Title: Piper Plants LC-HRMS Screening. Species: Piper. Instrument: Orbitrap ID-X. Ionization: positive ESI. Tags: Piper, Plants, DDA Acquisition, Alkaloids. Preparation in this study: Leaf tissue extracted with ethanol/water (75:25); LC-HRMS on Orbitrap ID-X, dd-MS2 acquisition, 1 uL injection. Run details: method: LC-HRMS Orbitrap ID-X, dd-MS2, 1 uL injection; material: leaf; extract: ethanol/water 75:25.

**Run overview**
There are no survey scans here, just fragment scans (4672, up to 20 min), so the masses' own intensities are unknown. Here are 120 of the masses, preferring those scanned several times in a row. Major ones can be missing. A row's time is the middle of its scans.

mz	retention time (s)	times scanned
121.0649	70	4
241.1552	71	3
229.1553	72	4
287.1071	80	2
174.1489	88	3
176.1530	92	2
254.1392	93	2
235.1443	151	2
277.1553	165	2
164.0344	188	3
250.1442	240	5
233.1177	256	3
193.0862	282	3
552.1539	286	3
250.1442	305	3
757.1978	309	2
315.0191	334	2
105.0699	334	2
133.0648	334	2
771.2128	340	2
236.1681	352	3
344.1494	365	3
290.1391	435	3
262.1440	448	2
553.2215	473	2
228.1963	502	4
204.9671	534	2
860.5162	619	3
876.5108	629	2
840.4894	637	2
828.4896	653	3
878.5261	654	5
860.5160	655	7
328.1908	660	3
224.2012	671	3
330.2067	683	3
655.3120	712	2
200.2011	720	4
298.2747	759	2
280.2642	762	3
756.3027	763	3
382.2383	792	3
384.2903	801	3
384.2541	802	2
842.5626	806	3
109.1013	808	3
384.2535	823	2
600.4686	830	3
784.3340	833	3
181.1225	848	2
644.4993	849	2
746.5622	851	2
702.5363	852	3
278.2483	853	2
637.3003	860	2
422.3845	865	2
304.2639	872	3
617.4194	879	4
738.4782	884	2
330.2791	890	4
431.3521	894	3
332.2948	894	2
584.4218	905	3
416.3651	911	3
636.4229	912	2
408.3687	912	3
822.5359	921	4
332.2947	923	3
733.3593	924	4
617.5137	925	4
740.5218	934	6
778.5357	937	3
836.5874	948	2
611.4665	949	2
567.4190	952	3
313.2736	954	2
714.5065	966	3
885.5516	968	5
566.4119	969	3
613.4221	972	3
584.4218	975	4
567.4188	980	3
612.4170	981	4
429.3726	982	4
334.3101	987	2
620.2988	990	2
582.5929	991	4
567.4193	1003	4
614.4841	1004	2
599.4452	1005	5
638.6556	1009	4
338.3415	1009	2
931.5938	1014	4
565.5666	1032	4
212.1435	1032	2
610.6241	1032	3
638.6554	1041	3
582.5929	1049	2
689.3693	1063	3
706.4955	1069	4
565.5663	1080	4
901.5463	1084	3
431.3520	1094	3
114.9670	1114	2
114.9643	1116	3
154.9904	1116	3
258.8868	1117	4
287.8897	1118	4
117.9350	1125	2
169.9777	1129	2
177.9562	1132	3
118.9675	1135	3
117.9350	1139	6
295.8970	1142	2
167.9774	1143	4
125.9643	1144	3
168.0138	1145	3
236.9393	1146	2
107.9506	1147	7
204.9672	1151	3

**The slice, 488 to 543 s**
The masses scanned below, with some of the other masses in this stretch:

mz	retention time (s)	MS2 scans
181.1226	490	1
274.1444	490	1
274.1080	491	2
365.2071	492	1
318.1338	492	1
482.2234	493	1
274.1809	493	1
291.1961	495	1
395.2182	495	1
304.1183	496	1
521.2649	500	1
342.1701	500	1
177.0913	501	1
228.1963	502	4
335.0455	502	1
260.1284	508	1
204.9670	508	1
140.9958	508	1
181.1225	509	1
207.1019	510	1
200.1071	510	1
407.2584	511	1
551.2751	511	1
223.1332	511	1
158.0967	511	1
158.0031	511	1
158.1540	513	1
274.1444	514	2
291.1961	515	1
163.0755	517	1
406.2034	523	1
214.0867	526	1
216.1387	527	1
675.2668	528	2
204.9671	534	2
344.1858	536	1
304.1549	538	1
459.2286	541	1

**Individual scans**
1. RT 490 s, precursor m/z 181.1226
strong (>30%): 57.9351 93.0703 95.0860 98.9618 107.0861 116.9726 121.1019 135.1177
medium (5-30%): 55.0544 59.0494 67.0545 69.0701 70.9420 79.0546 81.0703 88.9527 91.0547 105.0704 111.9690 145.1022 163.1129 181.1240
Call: Ion C11H17O2+, likely [M+H]+ of C11H16O2; structure open.

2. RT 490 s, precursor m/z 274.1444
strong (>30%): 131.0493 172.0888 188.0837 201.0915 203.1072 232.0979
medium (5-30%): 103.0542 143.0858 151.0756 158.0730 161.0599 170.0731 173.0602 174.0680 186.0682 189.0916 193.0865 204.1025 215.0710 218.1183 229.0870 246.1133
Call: Ion formula probably C16H20NO3+.
Annotated peaks: 218.1183 C13H16NO2+; 215.0710 C13H11O3+; 204.1025 C12H14NO2+; 203.1072 C13H15O2+; 201.0915 C13H13O2+; 193.0865 C11H13O3+; 189.0916 C12H13O2+; 188.0837 C12H12O2+•; 186.0682 C12H10O2+•; 173.0602 C11H9O2+; 172.0888 C12H12O+•; 161.0599 C10H9O2+; 158.0730 C11H10O+•; 151.0756 C9H11O2+; 143.0858 C11H11+; 131.0493 C9H7O+; 103.0542 C8H7+

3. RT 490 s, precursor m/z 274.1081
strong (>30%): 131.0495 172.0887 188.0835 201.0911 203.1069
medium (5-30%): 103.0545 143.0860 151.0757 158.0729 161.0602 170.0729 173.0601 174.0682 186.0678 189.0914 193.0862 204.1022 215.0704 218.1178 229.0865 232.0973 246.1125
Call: Ion formula probably C15H16NO4+.
Annotated peaks: 246.1125 C14H16NO3+; 232.0973 C13H14NO3+; 229.0865 C14H13O3+; 218.1178 C13H16NO2+; 215.0704 C13H11O3+; 204.1022 C12H14NO2+; 203.1069 C13H15O2+; 201.0911 C13H13O2+; 193.0862 C11H13O3+; 189.0914 C12H13O2+; 188.0835 C12H12O2+•; 186.0678 C12H10O2+•; 173.0601 C11H9O2+; 172.0887 C12H12O+•; 161.0602 C10H9O2+; 158.0729 C11H10O+•; 151.0757 C9H11O2+; 143.0860 C11H11+; 131.0495 C9H7O+; 103.0545 C8H7+

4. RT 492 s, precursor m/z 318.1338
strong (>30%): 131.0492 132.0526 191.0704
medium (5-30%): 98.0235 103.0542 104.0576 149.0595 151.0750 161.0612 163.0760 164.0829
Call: Ion C17H20NO5+, likely [M+H]+ of C17H19NO5; structure open.
Annotated peaks: 191.0704 C11H11O3+; 164.0829 C10H12O2+•; 163.0760 C10H11O2+; 151.0750 C9H11O2+; 149.0595 C9H9O2+; 131.0492 C9H7O+; 103.0542 C8H7+; 98.0235 C4H4NO2+

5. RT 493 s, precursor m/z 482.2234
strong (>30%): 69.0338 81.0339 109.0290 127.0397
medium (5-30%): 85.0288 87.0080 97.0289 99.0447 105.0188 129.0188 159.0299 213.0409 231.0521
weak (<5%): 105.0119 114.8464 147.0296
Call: Ion C20H36NO12+, likely [M+NH4]+ of C20H32O12; structure open.
Annotated peaks: 129.0188 C5H5O4+; 127.0397 C6H7O3+; 109.0290 C6H5O2+; 105.0188 C3H5O4+; 99.0447 C5H7O2+; 97.0289 C5H5O2+; 87.0080 C3H3O3+; 85.0288 C4H5O2+; 81.0339 C5H5O+; 69.0338 C4H5O+

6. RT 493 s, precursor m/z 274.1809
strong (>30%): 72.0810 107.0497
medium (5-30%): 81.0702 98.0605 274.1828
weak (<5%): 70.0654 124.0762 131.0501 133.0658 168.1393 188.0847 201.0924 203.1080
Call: Ion formula probably C17H24NO2+.
Annotated peaks: 274.1828 C17H24NO2+ (precursor); 107.0497 C7H7O+; 98.0605 C5H8NO+; 81.0702 C6H9+; 72.0810 C4H10N+

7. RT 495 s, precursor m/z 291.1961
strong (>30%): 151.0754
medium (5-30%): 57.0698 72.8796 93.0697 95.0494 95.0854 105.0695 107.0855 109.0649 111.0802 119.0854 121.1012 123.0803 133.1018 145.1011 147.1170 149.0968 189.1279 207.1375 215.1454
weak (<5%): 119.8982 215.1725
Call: Composition C18H27O3+; not identified further.
Annotated peaks: 207.1375 C13H19O2+; 189.1279 C13H17O+; 151.0754 C9H11O2+; 149.0968 C10H13O+; 147.1170 C11H15+; 145.1011 C11H13+; 133.1018 C10H13+; 123.0803 C8H11O+; 121.1012 C9H13+; 119.0854 C9H11+; 111.0802 C7H11O+; 109.0649 C7H9O+; 107.0855 C8H11+; 105.0695 C8H9+; 95.0854 C7H11+; 95.0494 C6H7O+; 93.0697 C7H9+; 57.0698 C4H9+

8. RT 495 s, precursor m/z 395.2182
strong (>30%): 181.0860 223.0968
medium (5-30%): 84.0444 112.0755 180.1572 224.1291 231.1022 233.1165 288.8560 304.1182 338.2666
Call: Ion formula probably C20H31N2O6+.
Annotated peaks: 233.1165 C14H17O3+; 231.1022 C14H15O3+; 223.0968 C12H15O4+; 181.0860 C10H13O3+; 112.0755 C6H10NO+; 84.0444 C4H6NO+

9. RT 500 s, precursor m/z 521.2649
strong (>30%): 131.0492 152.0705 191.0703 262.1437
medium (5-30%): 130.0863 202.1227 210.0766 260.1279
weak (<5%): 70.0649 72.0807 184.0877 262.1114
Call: Tentative formulas, best first: C30H37N2O6+, score 0.78. Assuming C30H37N2O6+: fragments: 262.1437 C15H20NO3+, 260.1279 C15H18NO3+, 210.0766 C10H12NO4+, 202.1227 C13H16NO+, 191.0703 C11H11O3+, 152.0705 C8H10NO2+, 131.0492 C9H7O+, 130.0863 C6H12NO2+, 70.0649 C4H8N+. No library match.

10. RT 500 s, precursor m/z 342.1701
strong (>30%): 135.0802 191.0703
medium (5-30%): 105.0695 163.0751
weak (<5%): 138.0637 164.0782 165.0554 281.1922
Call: Composition C20H24NO4+; not identified further. Likely class: Cinnamic acids and derivatives.
Annotated peaks: 191.0703 C11H11O3+; 163.0751 C10H11O2+; 135.0802 C9H11O+; 105.0695 C8H9+

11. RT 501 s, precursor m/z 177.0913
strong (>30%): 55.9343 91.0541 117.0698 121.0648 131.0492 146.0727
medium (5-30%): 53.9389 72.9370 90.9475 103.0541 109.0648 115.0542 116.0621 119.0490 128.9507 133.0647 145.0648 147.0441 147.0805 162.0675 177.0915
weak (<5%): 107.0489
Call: Composition C11H13O2+; not identified further.
Annotated peaks: 177.0915 C11H13O2+ (precursor); 147.0805 C10H11O+; 147.0441 C9H7O2+; 146.0727 C10H10O+•; 145.0648 C10H9O+; 133.0647 C9H9O+; 131.0492 C9H7O+; 121.0648 C8H9O+; 119.0490 C8H7O+; 117.0698 C9H9+; 115.0542 C9H7+; 109.0648 C7H9O+; 107.0489 C7H7O+; 103.0541 C8H7+; 91.0541 C7H7+

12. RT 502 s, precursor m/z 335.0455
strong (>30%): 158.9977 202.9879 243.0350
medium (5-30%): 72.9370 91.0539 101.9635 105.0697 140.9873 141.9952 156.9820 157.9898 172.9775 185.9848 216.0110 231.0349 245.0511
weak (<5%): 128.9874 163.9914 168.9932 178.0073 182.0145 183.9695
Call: By mass alone: 105.0697 C8H9+, 91.0539 C7H7+. No confident formula. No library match.

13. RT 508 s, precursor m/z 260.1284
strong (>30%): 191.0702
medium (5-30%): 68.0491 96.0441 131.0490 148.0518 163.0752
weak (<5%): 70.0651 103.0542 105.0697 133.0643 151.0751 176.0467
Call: Ion C15H18NO3+, likely [M+H]+ of C15H17NO3; structure open. Likely class: Cinnamic acids and derivatives.
Annotated peaks: 191.0702 C11H11O3+; 163.0752 C10H11O2+; 148.0518 C9H8O2+•; 131.0490 C9H7O+; 96.0441 C5H6NO+; 68.0491 C4H6N+
Ranked candidates for C15H17NO3 [M+H]+: COc1ccc(C=CC(=O)N2CC=CC2)cc1OC (in silico), p=0.12; something else, p=0.88

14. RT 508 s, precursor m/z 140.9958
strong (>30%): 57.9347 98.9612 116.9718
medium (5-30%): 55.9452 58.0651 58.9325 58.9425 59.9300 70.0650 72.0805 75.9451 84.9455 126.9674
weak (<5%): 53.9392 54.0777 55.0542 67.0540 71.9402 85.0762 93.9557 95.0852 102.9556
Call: Likely inorganic or metal-containing ion.

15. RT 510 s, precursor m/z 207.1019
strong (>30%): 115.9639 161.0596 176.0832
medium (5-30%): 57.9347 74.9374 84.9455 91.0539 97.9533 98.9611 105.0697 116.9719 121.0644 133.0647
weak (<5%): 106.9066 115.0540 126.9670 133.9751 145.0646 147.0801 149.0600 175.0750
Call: Ion formula probably C12H15O3+. This ion alone may not settle the call. Some main peaks are unassigned, so the spectrum may be mixed.

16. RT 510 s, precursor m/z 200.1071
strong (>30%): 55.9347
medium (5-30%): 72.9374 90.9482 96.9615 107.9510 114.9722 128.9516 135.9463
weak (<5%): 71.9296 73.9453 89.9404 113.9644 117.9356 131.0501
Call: Composition C13H14NO+; not identified further. This ion alone may not settle the call. Some main peaks are unassigned, so the spectrum may be mixed.

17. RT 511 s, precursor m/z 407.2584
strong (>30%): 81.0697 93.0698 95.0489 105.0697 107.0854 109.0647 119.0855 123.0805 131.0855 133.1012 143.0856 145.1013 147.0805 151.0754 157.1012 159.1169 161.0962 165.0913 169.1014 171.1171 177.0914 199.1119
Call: Ion formula probably C27H35O3+.
Annotated peaks: 199.1119 C14H15O+; 177.0914 C11H13O2+; 171.1171 C13H15+; 169.1014 C13H13+; 165.0913 C10H13O2+; 161.0962 C11H13O+; 159.1169 C12H15+; 157.1012 C12H13+; 151.0754 C9H11O2+; 147.0805 C10H11O+; 145.1013 C11H13+; 143.0856 C11H11+; 133.1012 C10H13+; 131.0855 C10H11+; 123.0805 C8H11O+; 119.0855 C9H11+; 109.0647 C7H9O+; 107.0854 C8H11+; 105.0697 C8H9+; 95.0489 C6H7O+; 93.0698 C7H9+; 81.0697 C6H9+

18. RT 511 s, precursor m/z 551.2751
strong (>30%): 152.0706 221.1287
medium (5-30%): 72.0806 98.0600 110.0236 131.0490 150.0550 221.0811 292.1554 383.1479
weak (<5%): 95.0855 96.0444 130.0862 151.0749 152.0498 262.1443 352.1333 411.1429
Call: By mass alone: 152.0706 C8H10NO2+, 110.0236 C5H4NO2+, 98.0600 C5H8NO+, 72.0806 C4H10N+. Tentative formulas, best first: C31H39N2O7+, score 0.44. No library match.

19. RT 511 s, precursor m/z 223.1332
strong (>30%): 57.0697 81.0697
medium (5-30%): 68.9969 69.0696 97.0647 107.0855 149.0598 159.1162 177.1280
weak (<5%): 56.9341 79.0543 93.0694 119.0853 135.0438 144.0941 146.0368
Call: Composition C13H19O3+; not identified further.
Annotated peaks: 177.1280 C12H17O+; 159.1162 C12H15+; 149.0598 C9H9O2+; 135.0438 C8H7O2+; 119.0853 C9H11+; 107.0855 C8H11+; 97.0647 C6H9O+; 93.0694 C7H9+; 81.0697 C6H9+; 79.0543 C6H7+; 69.0696 C5H9+; 68.9969 C3HO2+; 57.0697 C4H9+

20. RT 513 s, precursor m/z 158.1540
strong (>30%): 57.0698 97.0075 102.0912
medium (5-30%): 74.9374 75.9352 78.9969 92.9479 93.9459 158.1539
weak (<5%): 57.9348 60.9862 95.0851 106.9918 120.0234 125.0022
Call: Ion C9H20NO+, likely [M+H]+ of C9H19NO; structure open.
Annotated peaks: 158.1539 C9H20NO+ (precursor); 102.0912 C5H12NO+; 57.0698 C4H9+
Ranked candidates for C9H19NO [M+H]+: N,N-dibutylformamide, CCCCN(C=O)CCCC, p=0.36; something else, p=0.64

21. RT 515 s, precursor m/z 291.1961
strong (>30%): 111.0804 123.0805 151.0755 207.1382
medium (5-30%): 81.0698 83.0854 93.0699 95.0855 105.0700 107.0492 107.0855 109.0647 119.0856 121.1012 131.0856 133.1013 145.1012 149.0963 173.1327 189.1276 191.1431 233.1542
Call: Composition C18H27O3+; not identified further.
Annotated peaks: 233.1542 C15H21O2+; 207.1382 C13H19O2+; 191.1431 C13H19O+; 189.1276 C13H17O+; 173.1327 C13H17+; 151.0755 C9H11O2+; 149.0963 C10H13O+; 145.1012 C11H13+; 133.1013 C10H13+; 131.0856 C10H11+; 123.0805 C8H11O+; 121.1012 C9H13+; 119.0856 C9H11+; 111.0804 C7H11O+; 109.0647 C7H9O+; 107.0855 C8H11+; 107.0492 C7H7O+; 105.0700 C8H9+; 95.0855 C7H11+; 93.0699 C7H9+; 83.0854 C6H11+; 81.0698 C6H9+

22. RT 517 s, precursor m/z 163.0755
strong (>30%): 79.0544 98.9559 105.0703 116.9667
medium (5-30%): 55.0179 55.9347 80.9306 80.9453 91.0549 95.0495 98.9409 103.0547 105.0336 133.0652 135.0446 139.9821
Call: Composition C10H11O2+; not identified further.
Annotated peaks: 135.0446 C8H7O2+; 133.0652 C9H9O+; 105.0703 C8H9+; 105.0336 C7H5O+; 103.0547 C8H7+; 95.0495 C6H7O+; 91.0549 C7H7+; 79.0544 C6H7+; 55.0179 C3H3O+
Ranked candidates for C10H12O3 [M+H-H2O]+: 1-(3,4-Methylenedioxyphenyl)-propane-1-ol, CCC(O)c1ccc2c(c1)OCO2, p=0.18; something else, p=0.82

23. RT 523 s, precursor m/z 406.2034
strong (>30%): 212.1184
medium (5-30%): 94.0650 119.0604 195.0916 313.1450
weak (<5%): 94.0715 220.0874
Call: Composition C26H24N5+; not identified further.
Annotated peaks: 313.1450 C20H17N4+; 212.1184 C13H14N3+; 195.0916 C13H11N2+; 119.0604 C7H7N2+; 94.0650 C6H8N+

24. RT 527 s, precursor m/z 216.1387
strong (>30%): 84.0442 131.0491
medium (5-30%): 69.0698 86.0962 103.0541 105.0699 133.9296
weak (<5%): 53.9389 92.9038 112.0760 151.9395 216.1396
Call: Ion C14H18NO+, likely [M+H]+ of C14H17NO; structure open.
Annotated peaks: 216.1396 C14H18NO+ (precursor); 131.0491 C9H7O+; 105.0699 C8H9+; 103.0541 C8H7+; 86.0962 C5H12N+; 84.0442 C4H6NO+; 69.0698 C5H9+
Ranked candidates for C14H17NO [M+H]+: N-Cinnamoylpiperidine, O=C(C=Cc1ccccc1)N1CCCCC1, p=0.52; C=CCCCNC(=O)C=Cc1ccccc1 (in silico), p=0.03; something else, p=0.45

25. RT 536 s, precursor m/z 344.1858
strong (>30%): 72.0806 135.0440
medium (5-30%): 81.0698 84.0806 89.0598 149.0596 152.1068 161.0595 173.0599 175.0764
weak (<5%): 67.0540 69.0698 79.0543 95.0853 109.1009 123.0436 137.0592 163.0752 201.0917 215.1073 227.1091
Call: Composition C20H26NO4+; not identified further. Likely class: Benzodioxoles.
Annotated peaks: 215.1073 C14H15O2+; 201.0917 C13H13O2+; 173.0599 C11H9O2+; 163.0752 C10H11O2+; 161.0595 C10H9O2+; 152.1068 C9H14NO+; 149.0596 C9H9O2+; 137.0592 C8H9O2+; 135.0440 C8H7O2+; 123.0436 C7H7O2+; 95.0853 C7H11+; 84.0806 C5H10N+; 81.0698 C6H9+; 72.0806 C4H10N+; 69.0698 C5H9+; 67.0540 C5H7+

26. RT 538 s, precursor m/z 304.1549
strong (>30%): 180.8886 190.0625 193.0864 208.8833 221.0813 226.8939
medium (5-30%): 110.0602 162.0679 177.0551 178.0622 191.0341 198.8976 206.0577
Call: Composition C17H22NO4+; not identified further.
Annotated peaks: 221.0813 C12H13O4+; 206.0577 C11H10O4+•; 193.0864 C11H13O3+; 191.0341 C10H7O4+; 190.0625 C11H10O3+•; 177.0551 C10H9O3+; 110.0602 C6H8NO+

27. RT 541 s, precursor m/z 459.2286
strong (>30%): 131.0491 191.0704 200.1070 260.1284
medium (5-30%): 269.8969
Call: Ion formula probably C28H31N2O4+. A better scan would help confirm this.
Annotated peaks: 260.1284 C15H18NO3+; 200.1070 C13H14NO+; 191.0704 C11H11O3+; 131.0491 C9H7O+
Ranked candidates for C14H15NO2 [2M+H]+: COc1ccc(C=CC(=O)N2C=CCC2)cc1 (in silico), p=0.12; 3-(4-methoxyphenyl)-N-methyl-N-prop-2-ynylprop-2-enamide, C#CCN(C)C(=O)C=Cc1ccc(OC)cc1, p=0.05; something else, p=0.83

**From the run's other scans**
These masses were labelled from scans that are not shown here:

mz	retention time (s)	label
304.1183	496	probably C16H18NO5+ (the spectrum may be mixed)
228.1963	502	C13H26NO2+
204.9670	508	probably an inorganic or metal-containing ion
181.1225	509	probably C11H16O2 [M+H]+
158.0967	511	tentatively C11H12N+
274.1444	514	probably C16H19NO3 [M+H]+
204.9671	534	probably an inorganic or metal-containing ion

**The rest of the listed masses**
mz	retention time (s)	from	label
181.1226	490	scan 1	probably C11H16O2 [M+H]+
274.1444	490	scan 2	tentatively C16H20NO3+
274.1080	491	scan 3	tentatively C15H16NO4+
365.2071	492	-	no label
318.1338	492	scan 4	probably C17H19NO5 [M+H]+
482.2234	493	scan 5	probably C20H32O12 [M+NH4]+
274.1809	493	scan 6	tentatively C17H24NO2+
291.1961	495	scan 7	C18H27O3+
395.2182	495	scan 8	tentatively C20H31N2O6+
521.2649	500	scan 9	no label
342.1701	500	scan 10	C20H24NO4+
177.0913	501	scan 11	C11H13O2+
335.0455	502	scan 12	no label
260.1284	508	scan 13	probably C15H17NO3 [M+H]+
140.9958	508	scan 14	probably an inorganic or metal-containing ion
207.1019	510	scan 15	tentatively C12H15O3+ (the spectrum may be mixed)
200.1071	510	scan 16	probably C13H14NO+ (the spectrum may be mixed)
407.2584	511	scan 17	tentatively C27H35O3+
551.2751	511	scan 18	no label
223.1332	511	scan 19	C13H19O3+
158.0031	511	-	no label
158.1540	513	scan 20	probably C9H19NO [M+H]+
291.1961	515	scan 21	C18H27O3+
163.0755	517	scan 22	C10H11O2+
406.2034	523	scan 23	C26H24N5+
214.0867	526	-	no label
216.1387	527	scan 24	probably C14H17NO [M+H]+
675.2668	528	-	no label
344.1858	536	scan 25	C20H26NO4+
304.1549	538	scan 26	C17H22NO4+
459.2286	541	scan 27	tentatively C28H31N2O4+